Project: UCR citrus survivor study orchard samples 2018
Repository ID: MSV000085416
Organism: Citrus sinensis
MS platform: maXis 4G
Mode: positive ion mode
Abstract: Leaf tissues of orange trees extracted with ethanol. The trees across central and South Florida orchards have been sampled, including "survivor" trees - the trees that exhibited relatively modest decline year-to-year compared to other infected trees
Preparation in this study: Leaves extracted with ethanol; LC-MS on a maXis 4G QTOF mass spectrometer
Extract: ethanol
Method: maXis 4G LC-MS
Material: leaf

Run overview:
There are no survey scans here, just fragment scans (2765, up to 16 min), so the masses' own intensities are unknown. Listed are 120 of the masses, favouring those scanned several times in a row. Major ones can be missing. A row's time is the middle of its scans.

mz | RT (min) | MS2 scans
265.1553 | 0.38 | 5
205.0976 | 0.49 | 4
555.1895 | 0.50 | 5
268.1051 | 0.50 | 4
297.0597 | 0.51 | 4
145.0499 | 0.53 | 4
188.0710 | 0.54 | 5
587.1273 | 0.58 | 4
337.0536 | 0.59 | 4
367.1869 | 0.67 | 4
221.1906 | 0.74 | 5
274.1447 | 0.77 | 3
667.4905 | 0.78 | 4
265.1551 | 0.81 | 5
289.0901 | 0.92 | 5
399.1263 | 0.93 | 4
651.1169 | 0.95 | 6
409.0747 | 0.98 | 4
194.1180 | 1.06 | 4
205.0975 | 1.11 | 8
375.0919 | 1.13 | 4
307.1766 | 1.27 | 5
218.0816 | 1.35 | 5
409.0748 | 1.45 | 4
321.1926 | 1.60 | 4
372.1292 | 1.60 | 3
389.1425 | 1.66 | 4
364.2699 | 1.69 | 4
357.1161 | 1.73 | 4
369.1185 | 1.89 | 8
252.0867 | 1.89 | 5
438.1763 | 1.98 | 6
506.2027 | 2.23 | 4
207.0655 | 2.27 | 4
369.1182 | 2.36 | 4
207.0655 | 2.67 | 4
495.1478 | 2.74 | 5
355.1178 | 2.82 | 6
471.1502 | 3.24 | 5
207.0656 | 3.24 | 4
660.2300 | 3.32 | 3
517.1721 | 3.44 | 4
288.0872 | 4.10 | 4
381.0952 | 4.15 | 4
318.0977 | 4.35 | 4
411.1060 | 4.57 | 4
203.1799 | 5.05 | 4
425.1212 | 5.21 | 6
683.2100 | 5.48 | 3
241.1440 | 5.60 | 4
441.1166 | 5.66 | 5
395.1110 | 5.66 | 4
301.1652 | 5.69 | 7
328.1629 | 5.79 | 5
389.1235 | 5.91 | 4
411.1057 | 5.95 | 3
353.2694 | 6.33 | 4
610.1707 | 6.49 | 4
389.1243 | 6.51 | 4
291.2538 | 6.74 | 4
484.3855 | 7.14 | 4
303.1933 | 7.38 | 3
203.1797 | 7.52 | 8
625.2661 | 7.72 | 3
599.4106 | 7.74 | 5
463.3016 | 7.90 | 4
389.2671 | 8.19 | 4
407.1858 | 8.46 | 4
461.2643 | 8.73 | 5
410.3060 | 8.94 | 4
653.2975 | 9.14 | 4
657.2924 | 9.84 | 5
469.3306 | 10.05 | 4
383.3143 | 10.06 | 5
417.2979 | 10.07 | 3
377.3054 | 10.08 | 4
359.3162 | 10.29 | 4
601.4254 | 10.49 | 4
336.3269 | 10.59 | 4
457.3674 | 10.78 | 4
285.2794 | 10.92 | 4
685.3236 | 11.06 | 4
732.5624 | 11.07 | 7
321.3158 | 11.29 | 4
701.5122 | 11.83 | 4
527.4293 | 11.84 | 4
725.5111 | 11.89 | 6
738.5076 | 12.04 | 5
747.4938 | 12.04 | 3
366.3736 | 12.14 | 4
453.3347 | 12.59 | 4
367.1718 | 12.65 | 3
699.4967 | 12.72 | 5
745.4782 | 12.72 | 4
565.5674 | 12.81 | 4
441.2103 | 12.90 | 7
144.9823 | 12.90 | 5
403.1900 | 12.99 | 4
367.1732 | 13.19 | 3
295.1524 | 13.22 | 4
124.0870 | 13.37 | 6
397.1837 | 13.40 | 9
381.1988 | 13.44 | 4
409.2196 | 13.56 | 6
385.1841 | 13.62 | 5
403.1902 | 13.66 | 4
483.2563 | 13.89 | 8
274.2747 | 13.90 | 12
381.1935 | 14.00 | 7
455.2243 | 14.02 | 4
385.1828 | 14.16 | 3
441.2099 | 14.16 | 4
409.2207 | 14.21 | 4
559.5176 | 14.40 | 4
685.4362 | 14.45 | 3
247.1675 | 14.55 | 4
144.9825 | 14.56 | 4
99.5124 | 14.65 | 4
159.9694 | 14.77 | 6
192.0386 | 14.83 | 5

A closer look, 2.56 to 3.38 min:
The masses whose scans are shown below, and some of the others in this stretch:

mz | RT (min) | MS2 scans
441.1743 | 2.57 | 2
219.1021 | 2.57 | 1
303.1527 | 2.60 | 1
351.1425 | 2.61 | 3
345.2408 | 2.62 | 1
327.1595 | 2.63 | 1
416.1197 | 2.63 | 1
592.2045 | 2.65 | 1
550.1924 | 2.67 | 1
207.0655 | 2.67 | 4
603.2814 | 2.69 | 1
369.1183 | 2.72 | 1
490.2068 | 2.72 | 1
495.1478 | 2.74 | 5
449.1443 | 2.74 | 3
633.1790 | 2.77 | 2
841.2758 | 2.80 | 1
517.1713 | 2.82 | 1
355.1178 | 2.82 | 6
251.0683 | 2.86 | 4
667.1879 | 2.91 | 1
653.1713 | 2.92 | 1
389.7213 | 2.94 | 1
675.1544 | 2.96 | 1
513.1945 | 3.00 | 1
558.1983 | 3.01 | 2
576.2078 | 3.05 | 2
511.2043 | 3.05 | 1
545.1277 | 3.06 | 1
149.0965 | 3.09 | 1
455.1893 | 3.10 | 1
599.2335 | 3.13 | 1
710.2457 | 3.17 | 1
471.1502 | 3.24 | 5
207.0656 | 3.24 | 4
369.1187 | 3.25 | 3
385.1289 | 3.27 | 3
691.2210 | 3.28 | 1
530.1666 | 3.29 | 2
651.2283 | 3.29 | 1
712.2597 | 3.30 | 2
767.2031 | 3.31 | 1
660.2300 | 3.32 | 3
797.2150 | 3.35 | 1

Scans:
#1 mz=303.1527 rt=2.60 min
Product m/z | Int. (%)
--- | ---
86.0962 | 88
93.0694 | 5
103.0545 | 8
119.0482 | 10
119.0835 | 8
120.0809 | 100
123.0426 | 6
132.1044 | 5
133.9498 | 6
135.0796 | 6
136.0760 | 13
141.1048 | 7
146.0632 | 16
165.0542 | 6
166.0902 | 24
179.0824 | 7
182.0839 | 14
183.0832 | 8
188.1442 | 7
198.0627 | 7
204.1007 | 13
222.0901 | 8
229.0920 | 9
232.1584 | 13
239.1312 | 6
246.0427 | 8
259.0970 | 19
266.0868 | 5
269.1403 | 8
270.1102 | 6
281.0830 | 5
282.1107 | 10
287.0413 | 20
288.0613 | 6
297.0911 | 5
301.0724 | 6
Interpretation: Low-mass fragments fit 136.0760 C8H10NO+, 120.0809 C8H10N+, 103.0545 C8H7+, 86.0962 C5H12N+. Possible markers: 120.0809 (phenylalanine immonium), 86.0962 (leucine or isoleucine immonium). Formula candidates: C17H23N2OS+ 0.14.

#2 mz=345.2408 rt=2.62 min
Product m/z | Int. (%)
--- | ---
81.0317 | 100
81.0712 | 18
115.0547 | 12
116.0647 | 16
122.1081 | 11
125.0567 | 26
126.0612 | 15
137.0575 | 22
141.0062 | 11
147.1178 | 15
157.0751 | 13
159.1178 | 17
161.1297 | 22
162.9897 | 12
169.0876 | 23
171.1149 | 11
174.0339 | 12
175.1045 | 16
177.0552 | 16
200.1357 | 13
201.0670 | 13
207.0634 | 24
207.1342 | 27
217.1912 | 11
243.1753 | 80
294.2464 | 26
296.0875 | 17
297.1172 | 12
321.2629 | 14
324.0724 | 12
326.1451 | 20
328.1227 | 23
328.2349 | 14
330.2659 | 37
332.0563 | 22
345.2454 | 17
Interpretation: Best ion formula, uncertain: C20H34NaO3+.

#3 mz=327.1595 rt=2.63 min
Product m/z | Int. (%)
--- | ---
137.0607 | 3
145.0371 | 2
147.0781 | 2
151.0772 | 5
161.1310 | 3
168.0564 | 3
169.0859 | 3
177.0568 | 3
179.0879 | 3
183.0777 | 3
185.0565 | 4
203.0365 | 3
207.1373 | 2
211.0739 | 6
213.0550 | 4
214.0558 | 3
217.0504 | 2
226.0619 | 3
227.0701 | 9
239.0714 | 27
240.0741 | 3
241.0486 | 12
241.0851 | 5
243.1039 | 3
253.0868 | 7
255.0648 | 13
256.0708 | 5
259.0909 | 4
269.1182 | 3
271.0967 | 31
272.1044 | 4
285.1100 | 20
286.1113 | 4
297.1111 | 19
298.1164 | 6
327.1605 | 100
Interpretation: Ion C20H23O4+, likely [M+H]+ of C20H22O4; structure open.

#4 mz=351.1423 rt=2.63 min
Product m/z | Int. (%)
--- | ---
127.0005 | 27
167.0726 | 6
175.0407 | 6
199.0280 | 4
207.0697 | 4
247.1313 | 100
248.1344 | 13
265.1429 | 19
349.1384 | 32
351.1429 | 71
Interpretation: Ion C16H24NaO7+, likely [M+Na]+ of C16H24O7; structure open.
Fragment ions: 127.0005 C3H4NaO4+; 247.1313 C13H20NaO3+; 265.1429 C15H21O4+; 351.1429 precursor

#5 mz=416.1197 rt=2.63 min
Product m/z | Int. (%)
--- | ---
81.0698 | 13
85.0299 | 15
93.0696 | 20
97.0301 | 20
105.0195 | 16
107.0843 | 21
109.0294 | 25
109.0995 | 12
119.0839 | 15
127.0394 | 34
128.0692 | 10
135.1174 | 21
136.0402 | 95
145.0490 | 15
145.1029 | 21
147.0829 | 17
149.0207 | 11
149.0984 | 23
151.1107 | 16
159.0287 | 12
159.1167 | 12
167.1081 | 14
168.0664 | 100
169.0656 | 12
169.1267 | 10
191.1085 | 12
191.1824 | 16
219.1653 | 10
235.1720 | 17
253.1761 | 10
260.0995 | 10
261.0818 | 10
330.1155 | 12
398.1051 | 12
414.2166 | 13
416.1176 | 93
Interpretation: Best ion formula, uncertain: C17H22NO11+.
Fragment ions: 81.0698 C6H9+; 93.0696 C7H9+; 109.0294 C6H5O2+; 127.0394 C6H7O3+; 135.1174 C10H15+; 136.0402 C7H6NO2+; 145.0490 C6H9O4+; 159.0287 C6H7O5+; 159.1167 C12H15+; 168.0664 C8H10NO3+; 169.0656 C12H9O+; 261.0818 C7H17O10+; 416.1176 precursor

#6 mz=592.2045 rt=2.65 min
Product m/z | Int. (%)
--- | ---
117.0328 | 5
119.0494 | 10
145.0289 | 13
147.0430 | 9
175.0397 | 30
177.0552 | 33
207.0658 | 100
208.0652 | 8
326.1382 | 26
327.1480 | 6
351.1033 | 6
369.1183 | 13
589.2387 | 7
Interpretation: Best ion formula, uncertain: C28H34NO13+.
Fragment ions: 117.0328 C8H5O+; 119.0494 C8H7O+; 145.0289 C9H5O2+; 175.0397 C10H7O3+; 177.0552 C10H9O3+; 207.0658 C11H11O4+; 326.1382 C19H20NO4+; 369.1183 C17H21O9+

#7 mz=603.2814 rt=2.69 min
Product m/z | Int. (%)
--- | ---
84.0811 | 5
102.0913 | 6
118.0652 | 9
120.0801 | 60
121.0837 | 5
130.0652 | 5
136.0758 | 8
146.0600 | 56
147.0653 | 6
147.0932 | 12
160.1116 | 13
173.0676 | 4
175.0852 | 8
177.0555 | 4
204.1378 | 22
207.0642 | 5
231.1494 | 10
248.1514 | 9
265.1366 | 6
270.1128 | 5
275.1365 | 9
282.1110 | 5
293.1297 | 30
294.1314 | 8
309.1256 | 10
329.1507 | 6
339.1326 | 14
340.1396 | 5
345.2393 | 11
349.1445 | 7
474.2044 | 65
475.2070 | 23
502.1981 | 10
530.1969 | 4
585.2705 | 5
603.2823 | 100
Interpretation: Ion C33H39N4O7+, likely [M+H]+ of C33H38N4O7; structure open.
Fragment ions: 84.0811 C5H10N+; 102.0913 C5H12NO+; 118.0652 C8H8N+; 120.0801 C8H10N+; 130.0652 C9H8N+; 136.0758 C8H10NO+; 146.0600 C9H8NO+; 160.1116 C11H14N+; 173.0676 C5H9N4O3+; 177.0555 C10H9O3+; 204.1378 C13H18NO+; 231.1494 C14H19N2O+; 248.1514 C14H20N2O2+•; 270.1128 C16H16NO3+; 293.1297 C18H17N2O2+; 309.1256 C21H15N3+•; 329.1507 C18H21N2O4+; 339.1326 C16H21NO7+•; 340.1396 C16H22NO7+; 502.1981 C28H28N3O6+; 585.2705 C33H37N4O6+; 603.2823 precursor

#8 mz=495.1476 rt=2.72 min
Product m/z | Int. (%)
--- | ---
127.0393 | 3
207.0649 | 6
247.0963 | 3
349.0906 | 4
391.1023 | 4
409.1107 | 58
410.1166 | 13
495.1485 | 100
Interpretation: Likely COc1cc(C=CC(=O)OCC2OC(OC(C)(C)C(=O)O)C(O)C(O)C2O)cc(OC)c1O or a close isomer (C21H28O12, [M+Na]+). Likely class: Cinnamic acids and derivatives.
Fragment ions: 127.0393 C6H7O3+; 207.0649 C11H11O4+; 247.0963 C14H15O4+; 349.0906 C15H18NaO8+; 391.1023 C19H19O9+; 409.1107 C17H22NaO10+; 495.1485 precursor

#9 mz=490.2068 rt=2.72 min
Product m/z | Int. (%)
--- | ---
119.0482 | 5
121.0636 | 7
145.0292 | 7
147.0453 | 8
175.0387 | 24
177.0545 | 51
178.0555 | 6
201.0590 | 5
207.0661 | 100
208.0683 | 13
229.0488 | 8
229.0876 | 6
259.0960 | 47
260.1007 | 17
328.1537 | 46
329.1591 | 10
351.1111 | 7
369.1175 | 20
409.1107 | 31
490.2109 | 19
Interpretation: Ion C25H32NO9+, likely [M+H]+ of C25H31NO9; structure open. A better scan would help confirm this.
Fragment ions: 145.0292 C9H5O2+; 175.0387 C10H7O3+; 177.0545 C10H9O3+; 207.0661 C11H11O4+; 229.0488 C13H9O4+; 259.0960 C15H15O4+; 328.1537 C19H22NO4+; 369.1175 C17H21O9+; 490.2109 precursor

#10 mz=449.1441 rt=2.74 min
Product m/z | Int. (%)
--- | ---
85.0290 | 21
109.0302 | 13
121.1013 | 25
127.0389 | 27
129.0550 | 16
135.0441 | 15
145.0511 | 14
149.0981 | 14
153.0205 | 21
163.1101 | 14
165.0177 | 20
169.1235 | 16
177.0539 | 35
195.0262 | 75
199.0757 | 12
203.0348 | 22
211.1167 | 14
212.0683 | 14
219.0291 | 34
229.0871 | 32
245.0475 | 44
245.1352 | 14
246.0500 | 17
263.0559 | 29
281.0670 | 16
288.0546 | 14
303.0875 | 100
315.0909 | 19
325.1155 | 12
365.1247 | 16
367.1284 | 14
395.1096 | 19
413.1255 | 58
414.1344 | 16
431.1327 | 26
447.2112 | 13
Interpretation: Ion C22H25O10+, likely [M+H]+ of C22H24O10; structure open.

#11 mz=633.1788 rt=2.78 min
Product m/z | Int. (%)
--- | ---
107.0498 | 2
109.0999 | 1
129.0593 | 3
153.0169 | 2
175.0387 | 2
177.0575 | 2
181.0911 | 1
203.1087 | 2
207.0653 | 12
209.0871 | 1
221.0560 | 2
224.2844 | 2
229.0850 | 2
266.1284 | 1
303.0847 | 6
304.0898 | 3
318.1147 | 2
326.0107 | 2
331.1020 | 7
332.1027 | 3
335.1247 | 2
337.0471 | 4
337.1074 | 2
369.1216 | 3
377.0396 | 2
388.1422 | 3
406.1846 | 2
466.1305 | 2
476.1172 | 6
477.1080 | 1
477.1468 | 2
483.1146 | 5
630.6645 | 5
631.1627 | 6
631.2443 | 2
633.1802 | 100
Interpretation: Tentatively Hesperidin, COc1ccc(C2CC(=O)c3c(O)cc(OC4OC(COC5OC(C)C(O)C(O)C5O)C(O)C(O)C4O)cc3O2)cc1O or a related isomer (C28H34O15, [M+Na]+).
Fragment ions: 107.0498 C7H7O+; 153.0169 C5H6NaO4+; 175.0387 C10H7O3+; 207.0653 C11H11O4+; 266.1284 C16H19NaO2+•; 303.0847 C14H16NaO6+; 331.1020 C14H19O9+; 335.1247 C19H20NaO4+; 337.1074 C20H17O5+; 406.1846 C18H30O10+•; 476.1172 C19H24O14+•; 483.1146 C21H23O13+; 633.1802 precursor

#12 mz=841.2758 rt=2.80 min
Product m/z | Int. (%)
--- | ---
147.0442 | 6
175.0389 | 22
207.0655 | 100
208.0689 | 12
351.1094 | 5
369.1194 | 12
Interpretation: Composition C38H49O21+; not identified further.
Fragment ions: 147.0442 C9H7O2+; 175.0389 C10H7O3+; 207.0655 C11H11O4+; 369.1194 C17H21O9+

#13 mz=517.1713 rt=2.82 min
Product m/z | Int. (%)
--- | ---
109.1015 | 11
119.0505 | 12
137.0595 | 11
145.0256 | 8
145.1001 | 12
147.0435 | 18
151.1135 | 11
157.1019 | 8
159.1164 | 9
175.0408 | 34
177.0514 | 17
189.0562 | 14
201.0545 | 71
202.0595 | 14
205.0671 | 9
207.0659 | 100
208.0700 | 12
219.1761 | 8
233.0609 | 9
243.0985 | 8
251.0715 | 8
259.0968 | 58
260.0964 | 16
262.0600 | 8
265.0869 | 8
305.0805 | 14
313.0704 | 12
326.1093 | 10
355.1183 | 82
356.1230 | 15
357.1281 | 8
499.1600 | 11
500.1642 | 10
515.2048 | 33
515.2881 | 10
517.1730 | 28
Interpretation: Best ion formula, uncertain: C26H29O11+.
Fragment ions: 109.1015 C8H13+; 137.0595 C8H9O2+; 147.0435 C9H7O2+; 157.1019 C12H13+; 159.1164 C12H15+; 201.0545 C12H9O3+; 207.0659 C11H11O4+; 233.0609 C16H9O2+; 251.0715 C16H11O3+; 259.0968 C15H15O4+; 265.0869 C17H13O3+; 305.0805 C19H13O4+; 313.0704 C17H13O6+; 355.1183 C20H19O6+; 499.1600 C26H27O10+; 517.1730 precursor

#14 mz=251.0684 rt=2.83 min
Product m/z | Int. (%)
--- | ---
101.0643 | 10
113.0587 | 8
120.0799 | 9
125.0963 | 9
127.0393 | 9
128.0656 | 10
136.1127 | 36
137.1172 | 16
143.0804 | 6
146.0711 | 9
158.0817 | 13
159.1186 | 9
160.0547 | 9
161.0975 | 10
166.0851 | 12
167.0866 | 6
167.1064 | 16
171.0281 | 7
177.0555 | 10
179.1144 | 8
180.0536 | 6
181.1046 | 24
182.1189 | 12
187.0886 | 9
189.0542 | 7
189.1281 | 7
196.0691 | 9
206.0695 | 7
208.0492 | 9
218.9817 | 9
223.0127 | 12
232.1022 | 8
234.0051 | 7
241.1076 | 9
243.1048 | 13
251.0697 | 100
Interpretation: Low-mass fragments fit 158.0817 C7H12NO3+, 146.0711 C8H8N3+, 127.0393 C6H7O3+, 125.0963 C8H13O+.

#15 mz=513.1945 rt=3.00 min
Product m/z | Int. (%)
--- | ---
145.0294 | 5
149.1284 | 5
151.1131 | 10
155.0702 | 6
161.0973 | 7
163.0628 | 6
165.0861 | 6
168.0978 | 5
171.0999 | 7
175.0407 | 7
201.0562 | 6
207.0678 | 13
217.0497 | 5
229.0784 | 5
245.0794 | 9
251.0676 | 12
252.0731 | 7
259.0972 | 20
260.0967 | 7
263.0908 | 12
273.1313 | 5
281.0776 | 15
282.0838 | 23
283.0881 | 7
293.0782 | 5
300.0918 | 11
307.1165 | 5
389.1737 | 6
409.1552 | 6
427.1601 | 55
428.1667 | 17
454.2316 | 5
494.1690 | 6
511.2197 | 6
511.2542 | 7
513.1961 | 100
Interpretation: Low-mass fragments fit 155.0702 C8H11O3+, 149.1284 C6H17N2O2+.

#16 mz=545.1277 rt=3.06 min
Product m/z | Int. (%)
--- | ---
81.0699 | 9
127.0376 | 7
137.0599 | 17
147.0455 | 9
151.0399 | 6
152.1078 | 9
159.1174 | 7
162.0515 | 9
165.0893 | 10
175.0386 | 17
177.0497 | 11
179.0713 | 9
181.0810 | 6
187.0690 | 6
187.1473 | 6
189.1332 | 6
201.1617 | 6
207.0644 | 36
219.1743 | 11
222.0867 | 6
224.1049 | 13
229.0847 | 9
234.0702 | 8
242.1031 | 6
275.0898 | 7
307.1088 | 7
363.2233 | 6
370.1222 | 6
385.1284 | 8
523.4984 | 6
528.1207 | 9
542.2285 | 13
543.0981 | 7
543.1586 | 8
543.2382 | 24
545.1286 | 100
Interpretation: Ion C24H26NaO13+, likely [M+Na]+ of C24H26O13; structure open. This ion alone may not settle the call.
Fragment ions: 81.0699 C6H9+; 127.0376 C4H8NaO3+; 137.0599 C8H9O2+; 151.0399 C8H7O3+; 159.1174 C12H15+; 165.0893 C8H14NaO2+; 175.0386 C10H7O3+; 179.0713 C10H11O3+; 207.0644 C11H11O4+; 224.1049 C12H16O4+•; 229.0847 C12H14NaO3+; 275.0898 C13H16NaO5+; 385.1284 C21H21O7+; 545.1286 precursor

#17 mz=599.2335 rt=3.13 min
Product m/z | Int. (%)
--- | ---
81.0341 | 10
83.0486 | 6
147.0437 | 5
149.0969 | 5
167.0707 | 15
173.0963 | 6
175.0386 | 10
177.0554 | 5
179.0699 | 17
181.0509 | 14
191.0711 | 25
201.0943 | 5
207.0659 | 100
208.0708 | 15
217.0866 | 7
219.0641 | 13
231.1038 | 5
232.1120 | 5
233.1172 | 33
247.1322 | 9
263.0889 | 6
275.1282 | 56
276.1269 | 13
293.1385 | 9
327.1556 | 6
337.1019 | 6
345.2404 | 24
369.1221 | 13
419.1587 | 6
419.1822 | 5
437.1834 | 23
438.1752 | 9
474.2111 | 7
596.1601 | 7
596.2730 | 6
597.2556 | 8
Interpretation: Composition C28H39O14+; not identified further.
Fragment ions: 81.0341 C5H5O+; 83.0486 C5H7O+; 147.0437 C9H7O2+; 149.0969 C10H13O+; 167.0707 C9H11O3+; 173.0963 C12H13O+; 175.0386 C10H7O3+; 177.0554 C10H9O3+; 179.0699 C10H11O3+; 191.0711 C11H11O3+; 207.0659 C11H11O4+; 217.0866 C13H13O3+; 233.1172 C14H17O3+; 247.1322 C15H19O3+; 275.1282 C16H19O4+; 293.1385 C16H21O5+

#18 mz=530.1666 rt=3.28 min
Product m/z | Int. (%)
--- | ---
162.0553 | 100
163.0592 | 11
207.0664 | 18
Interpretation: Composition C26H28NO11+; not identified further. Likely class: Organooxygen compounds.
Fragment ions: 162.0553 C9H8NO2+

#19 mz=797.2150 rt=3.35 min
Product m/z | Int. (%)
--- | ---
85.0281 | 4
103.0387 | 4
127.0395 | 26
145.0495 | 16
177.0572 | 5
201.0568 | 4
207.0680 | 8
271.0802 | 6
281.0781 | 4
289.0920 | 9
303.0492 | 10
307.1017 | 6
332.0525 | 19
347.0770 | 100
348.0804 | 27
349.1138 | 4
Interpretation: Composition C35H41O21+; not identified further.
Fragment ions: 85.0281 C4H5O2+; 103.0387 C4H7O3+; 127.0395 C6H7O3+; 145.0495 C6H9O4+; 289.0920 C12H17O8+; 303.0492 C15H11O7+; 307.1017 C12H19O9+; 332.0525 C16H12O8+•; 347.0770 C17H15O8+; 349.1138 C14H21O10+

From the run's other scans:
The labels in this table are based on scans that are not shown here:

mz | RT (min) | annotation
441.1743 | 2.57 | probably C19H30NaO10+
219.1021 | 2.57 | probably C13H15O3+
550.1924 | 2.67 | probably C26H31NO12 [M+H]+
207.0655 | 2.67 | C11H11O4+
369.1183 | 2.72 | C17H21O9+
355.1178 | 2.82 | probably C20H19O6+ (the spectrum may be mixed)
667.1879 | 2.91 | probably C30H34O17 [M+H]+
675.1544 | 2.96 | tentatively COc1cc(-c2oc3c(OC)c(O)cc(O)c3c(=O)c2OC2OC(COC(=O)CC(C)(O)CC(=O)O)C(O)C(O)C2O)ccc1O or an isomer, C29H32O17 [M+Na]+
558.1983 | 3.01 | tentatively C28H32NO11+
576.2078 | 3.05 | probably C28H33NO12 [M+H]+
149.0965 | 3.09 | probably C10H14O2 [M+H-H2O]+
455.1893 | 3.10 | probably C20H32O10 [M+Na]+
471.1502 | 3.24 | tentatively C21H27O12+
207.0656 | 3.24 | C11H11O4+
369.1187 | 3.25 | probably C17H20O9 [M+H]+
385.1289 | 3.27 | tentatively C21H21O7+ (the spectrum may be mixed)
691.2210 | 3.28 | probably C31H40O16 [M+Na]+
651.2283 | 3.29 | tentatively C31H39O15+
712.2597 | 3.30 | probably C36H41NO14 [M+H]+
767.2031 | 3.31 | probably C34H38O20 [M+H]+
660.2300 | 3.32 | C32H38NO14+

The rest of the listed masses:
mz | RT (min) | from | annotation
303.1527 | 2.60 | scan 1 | unlabelled
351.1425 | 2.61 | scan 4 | probably C16H24O7 [M+Na]+
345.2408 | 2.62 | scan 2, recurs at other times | tentatively C20H34NaO3+ (perhaps background, or a peak's tail)
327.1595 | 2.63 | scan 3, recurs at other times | probably C20H22O4 [M+H]+ (perhaps background, or a peak's tail)
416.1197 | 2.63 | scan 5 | tentatively C17H22NO11+
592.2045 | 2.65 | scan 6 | tentatively C28H34NO13+
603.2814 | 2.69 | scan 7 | probably C33H38N4O7 [M+H]+
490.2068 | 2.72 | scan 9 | probably C25H31NO9 [M+H]+
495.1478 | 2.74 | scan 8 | likely COc1cc(C=CC(=O)OCC2OC(OC(C)(C)C(=O)O)C(O)C(O)C2O)cc(OC)c1O or an isomer, C21H28O12 [M+Na]+
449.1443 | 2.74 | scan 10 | probably C22H24O10 [M+H]+
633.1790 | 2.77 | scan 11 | tentatively Hesperidin or an isomer, C28H34O15 [M+Na]+
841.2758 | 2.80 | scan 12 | C38H49O21+
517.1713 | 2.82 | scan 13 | tentatively C26H29O11+
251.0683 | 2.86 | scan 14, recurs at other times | unlabelled (perhaps background, or a peak's tail)
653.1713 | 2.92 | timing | probably [M+H]+ of the molecule that gives 675.1544 (C29H32O17)
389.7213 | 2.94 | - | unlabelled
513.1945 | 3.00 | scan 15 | unlabelled
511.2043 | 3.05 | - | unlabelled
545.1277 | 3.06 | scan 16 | probably C24H26O13 [M+Na]+
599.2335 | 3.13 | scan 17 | C28H39O14+
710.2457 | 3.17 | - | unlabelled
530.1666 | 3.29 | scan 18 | C26H28NO11+
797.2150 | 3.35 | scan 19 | C35H41O21+

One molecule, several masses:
- At 2.96 min, 2 masses probably come from one molecule, tentatively COc1cc(-c2oc3c(OC)c(O)cc(O)c3c(=O)c2OC2OC(COC(=O)CC(C)(O)CC(=O)O)C(O)C(O)C2O)ccc1O or an isomer (C29H32O17): 675.1544 [M+Na]+ and 653.1713 [M+H]+.